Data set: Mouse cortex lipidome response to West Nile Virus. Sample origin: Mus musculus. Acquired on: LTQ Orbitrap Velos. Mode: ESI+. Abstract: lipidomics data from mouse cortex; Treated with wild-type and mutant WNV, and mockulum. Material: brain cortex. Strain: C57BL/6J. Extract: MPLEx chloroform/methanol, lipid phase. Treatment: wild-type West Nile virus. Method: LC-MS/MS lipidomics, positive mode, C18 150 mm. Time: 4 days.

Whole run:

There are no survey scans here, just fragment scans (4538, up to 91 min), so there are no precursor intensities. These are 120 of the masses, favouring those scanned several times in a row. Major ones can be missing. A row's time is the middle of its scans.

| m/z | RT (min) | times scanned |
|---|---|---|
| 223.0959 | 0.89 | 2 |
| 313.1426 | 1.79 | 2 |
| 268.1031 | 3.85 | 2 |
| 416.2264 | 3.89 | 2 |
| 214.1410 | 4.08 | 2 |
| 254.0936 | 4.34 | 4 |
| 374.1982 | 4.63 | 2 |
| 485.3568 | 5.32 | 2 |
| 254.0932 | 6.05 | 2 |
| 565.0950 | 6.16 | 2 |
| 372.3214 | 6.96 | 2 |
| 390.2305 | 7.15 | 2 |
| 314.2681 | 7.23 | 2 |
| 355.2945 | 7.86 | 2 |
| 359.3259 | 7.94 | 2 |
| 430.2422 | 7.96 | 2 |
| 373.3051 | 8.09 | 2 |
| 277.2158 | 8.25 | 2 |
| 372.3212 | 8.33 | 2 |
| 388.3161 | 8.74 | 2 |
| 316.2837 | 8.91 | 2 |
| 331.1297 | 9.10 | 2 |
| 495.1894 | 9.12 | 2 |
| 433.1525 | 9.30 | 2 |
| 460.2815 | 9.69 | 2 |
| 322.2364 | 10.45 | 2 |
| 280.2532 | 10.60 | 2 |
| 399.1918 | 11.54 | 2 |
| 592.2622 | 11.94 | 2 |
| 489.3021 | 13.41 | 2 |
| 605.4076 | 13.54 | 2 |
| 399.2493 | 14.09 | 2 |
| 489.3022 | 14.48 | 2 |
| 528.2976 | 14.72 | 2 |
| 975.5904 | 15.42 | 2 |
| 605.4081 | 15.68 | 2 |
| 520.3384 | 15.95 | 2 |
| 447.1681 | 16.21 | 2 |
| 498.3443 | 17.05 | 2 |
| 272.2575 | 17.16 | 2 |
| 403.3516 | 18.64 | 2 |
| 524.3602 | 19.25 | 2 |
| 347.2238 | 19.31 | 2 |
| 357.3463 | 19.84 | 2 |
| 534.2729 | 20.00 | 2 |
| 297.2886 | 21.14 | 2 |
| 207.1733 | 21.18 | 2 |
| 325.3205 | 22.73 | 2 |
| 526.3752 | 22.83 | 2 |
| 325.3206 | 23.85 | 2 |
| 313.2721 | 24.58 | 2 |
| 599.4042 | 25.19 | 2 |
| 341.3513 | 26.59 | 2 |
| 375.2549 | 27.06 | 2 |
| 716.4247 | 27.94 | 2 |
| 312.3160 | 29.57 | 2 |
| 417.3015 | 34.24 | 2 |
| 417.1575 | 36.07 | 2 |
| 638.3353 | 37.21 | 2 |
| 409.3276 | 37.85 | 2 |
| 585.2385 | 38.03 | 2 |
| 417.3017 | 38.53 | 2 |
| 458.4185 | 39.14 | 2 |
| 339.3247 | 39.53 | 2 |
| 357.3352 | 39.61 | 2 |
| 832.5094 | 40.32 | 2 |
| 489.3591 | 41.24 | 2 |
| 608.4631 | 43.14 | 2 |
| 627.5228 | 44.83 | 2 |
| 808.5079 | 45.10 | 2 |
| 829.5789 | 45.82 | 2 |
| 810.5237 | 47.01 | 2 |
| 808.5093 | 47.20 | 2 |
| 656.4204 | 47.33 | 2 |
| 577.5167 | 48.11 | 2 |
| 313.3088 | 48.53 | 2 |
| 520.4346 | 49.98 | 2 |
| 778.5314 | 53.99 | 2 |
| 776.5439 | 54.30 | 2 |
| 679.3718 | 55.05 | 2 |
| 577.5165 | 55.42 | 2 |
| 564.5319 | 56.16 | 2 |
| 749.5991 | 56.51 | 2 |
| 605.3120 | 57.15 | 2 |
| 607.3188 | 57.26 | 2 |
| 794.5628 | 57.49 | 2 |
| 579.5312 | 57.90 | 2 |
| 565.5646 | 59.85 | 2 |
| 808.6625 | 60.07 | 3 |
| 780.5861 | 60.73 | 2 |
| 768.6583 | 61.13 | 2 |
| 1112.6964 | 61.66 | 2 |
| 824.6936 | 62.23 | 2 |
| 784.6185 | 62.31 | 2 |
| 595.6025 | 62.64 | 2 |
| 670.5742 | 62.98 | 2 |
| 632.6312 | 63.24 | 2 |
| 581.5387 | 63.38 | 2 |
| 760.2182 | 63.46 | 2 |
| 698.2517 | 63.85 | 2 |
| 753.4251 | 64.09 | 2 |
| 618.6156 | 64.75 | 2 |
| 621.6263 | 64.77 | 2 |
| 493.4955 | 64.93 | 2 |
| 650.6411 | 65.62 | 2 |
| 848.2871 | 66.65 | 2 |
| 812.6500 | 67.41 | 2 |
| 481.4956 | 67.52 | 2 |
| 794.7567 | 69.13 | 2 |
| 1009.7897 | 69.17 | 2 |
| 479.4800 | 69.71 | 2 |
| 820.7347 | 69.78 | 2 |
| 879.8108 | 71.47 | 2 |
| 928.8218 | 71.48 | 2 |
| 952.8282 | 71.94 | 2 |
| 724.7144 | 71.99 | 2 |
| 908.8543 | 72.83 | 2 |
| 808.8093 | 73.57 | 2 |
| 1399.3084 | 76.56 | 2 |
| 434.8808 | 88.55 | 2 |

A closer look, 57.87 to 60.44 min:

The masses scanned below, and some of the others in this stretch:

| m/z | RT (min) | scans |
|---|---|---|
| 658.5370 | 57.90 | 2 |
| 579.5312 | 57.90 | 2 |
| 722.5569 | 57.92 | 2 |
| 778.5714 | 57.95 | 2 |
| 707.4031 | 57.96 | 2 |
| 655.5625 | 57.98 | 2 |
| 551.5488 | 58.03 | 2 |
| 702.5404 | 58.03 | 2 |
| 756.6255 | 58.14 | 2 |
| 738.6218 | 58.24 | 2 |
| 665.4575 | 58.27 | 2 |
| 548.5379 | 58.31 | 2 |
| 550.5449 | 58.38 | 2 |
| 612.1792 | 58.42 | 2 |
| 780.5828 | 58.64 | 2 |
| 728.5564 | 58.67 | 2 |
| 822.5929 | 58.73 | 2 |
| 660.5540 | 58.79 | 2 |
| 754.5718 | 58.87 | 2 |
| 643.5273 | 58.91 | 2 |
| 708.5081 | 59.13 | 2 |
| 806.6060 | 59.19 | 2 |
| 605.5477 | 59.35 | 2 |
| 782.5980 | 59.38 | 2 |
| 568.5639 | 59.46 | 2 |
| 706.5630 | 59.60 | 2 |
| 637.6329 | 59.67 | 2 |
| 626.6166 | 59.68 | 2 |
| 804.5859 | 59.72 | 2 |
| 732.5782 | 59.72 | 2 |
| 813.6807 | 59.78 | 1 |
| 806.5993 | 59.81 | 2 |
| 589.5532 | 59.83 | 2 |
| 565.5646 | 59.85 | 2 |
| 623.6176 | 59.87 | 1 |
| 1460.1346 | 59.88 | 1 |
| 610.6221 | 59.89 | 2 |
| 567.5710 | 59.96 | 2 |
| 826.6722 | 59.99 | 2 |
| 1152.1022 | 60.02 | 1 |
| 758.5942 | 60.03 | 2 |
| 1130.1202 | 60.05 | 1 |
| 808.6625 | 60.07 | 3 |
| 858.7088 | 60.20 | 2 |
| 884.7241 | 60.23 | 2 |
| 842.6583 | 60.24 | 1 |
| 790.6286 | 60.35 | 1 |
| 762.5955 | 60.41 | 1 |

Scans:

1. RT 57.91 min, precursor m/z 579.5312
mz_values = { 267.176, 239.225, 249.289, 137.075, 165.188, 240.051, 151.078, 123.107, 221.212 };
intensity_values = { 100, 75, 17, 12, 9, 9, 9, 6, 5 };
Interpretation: Ion formula C37H71O4+; adduct and structure open. A better scan would help confirm this.

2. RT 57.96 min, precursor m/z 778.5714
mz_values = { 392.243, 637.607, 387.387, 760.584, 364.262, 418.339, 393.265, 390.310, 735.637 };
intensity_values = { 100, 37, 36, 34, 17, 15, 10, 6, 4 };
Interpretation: Tentative composition C45H81NO7P+.

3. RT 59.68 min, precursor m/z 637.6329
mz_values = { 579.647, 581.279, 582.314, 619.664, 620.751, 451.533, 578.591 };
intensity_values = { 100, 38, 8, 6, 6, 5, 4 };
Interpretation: Likely inorganic or metal-containing ion.

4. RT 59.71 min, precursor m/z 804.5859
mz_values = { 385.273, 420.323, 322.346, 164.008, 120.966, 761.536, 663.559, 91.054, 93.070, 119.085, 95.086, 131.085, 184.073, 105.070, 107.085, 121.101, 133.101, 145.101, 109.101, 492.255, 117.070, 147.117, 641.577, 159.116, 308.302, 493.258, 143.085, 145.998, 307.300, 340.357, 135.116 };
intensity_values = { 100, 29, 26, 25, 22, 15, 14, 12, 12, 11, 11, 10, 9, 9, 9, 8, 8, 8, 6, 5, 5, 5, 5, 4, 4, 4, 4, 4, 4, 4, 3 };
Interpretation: Tentative composition C47H83NO7P+. Likely class: Glycerophospholipids.

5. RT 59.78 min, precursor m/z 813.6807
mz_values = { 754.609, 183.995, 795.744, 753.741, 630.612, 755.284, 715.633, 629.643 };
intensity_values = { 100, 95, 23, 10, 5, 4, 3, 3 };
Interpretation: Neutral losses: C3H9N to 754.609. Tentative composition C47H94N2O6P+. A better scan would help confirm this.

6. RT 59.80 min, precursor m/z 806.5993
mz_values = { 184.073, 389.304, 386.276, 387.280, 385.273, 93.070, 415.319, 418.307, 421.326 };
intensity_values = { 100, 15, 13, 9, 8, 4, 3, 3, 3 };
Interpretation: Assigned product ions: 389.304 C25H41O3+, 385.273 C25H37O3+, 184.073 C5H15NO4P+. Tentative composition C47H85NO7P+.

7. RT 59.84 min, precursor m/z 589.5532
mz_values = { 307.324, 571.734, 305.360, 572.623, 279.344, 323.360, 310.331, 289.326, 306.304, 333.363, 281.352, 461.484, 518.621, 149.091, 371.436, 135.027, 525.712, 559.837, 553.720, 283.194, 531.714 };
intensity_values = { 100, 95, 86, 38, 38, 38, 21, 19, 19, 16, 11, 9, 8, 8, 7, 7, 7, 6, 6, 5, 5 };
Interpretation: Tentative composition C39H73O3+. A better scan would help confirm this.

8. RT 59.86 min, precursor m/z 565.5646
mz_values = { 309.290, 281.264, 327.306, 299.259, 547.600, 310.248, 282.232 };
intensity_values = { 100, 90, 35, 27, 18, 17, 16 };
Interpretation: Ion formula C36H73N2O2+; adduct and structure open. A better scan would help confirm this. Some main peaks are unassigned, so the spectrum may be mixed.

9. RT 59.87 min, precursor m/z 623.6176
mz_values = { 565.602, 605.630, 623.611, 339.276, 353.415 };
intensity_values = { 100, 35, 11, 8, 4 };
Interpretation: Likely inorganic or metal-containing ion. A better scan would help confirm this.

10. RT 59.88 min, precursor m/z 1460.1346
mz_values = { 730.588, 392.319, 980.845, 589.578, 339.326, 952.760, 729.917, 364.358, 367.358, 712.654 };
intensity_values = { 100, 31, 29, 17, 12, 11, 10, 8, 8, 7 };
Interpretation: Tentative composition C82H161N2O14P2+. This ion alone may not settle the call. Some main peaks are unassigned, so the spectrum may be mixed.

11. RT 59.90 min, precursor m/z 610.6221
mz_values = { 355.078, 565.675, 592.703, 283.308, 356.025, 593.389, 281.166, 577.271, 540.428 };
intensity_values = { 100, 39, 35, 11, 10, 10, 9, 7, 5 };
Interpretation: Likely siloxane background ion. A better scan would help confirm this.

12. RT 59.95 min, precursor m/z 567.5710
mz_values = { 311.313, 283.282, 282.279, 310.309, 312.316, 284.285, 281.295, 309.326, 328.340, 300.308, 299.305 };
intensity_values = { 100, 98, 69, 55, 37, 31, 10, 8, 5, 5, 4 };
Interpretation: Ion formula C36H73N2O2+; adduct and structure open. What was isolated is the M+2 isotope of that ion.

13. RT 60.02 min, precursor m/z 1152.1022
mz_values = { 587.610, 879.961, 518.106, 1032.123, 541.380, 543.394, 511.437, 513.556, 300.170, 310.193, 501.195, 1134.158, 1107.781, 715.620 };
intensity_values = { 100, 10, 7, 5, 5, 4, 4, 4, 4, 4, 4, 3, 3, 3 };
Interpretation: Tentative composition C72H144N4NaO4+. This ion alone may not settle the call. Some main peaks are unassigned, so the spectrum may be mixed.

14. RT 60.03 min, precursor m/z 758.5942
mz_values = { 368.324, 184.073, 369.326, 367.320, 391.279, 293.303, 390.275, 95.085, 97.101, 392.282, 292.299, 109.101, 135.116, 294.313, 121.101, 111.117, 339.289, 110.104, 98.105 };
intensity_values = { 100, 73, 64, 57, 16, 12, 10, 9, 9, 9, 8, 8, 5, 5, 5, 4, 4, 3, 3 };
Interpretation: Small ions: 135.116 C10H15+, 121.101 C9H13+, 109.101 C8H13+, 97.101 C7H13+, 95.085 C7H11+.

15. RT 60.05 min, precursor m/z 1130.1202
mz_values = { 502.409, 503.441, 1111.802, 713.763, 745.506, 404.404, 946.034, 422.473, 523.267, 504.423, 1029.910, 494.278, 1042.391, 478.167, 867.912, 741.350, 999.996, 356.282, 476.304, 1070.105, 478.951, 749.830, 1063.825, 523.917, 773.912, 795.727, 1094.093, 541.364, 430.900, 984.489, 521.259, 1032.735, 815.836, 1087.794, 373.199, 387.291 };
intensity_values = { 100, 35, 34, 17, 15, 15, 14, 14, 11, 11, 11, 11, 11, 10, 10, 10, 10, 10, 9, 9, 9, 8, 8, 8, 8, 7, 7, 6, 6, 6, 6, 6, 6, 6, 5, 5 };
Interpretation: Ion formula C72H145N4O4+; adduct and structure open. This ion alone may not settle the call.

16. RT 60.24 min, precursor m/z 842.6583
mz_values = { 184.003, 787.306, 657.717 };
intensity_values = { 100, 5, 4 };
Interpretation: Tentative composition C48H93NO8P+. A better scan would help confirm this.

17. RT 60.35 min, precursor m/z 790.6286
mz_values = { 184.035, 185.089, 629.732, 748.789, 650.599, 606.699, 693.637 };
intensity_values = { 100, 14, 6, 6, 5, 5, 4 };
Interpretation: Ion formula C44H89NO8P+; adduct and structure open.

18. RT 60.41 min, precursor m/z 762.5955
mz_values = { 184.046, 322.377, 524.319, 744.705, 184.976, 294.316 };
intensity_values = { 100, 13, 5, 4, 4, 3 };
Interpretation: Tentative composition C42H85NO8P+. A better scan would help confirm this.

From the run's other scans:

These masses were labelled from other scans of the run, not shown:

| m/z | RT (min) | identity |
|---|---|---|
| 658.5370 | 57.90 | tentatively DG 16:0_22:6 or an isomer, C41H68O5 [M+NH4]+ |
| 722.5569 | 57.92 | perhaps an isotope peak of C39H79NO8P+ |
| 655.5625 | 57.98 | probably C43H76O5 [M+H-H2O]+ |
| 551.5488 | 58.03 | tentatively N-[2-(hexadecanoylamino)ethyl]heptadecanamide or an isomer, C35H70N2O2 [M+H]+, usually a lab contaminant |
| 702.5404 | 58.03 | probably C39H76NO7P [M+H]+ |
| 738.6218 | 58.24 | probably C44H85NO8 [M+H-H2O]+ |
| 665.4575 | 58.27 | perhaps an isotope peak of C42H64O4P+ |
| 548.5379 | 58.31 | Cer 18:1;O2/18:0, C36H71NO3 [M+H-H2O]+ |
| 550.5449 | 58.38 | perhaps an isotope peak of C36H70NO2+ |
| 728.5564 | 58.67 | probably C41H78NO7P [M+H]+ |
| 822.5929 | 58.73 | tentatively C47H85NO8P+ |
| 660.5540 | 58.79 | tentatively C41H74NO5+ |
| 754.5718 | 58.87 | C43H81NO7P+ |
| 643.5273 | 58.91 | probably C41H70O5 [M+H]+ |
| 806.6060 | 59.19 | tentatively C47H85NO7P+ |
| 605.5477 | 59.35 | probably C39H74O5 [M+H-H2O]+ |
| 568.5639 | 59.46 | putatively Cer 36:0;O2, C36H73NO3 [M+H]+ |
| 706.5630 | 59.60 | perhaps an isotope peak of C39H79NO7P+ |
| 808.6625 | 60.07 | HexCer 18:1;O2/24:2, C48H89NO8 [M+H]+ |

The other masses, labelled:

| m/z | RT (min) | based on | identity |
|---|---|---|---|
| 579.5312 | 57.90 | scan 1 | probably C37H71O4+ |
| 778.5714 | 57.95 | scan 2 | tentatively C45H81NO7P+ |
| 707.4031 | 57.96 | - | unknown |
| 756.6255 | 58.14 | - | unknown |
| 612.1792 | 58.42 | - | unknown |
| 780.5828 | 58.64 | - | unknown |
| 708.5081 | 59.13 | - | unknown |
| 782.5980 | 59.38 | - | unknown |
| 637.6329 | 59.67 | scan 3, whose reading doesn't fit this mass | unknown |
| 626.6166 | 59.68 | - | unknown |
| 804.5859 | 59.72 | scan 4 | tentatively C47H83NO7P+ |
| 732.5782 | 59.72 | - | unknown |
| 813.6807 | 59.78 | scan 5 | tentatively C47H94N2O6P+ |
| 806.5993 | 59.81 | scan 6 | tentatively C47H85NO7P+ |
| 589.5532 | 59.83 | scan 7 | tentatively C39H73O3+ |
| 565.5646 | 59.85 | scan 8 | probably C36H73N2O2+ (the spectrum may be mixed) |
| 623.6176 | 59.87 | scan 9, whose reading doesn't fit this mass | unknown |
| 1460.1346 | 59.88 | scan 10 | tentatively C82H161N2O14P2+ (the spectrum may be mixed) |
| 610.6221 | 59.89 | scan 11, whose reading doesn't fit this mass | unknown |
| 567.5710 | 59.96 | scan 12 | perhaps an isotope peak of C36H73N2O2+ |
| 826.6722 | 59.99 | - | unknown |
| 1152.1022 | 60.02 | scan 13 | tentatively C72H144N4NaO4+ (the spectrum may be mixed) |
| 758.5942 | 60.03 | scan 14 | unknown |
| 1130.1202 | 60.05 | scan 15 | probably C72H145N4O4+ |
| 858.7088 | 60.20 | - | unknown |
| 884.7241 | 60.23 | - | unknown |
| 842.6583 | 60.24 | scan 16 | tentatively C48H93NO8P+ |
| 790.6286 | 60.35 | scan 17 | probably C44H89NO8P+ |
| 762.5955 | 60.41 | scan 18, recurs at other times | tentatively C42H85NO8P+ (perhaps background, or a peak's tail) |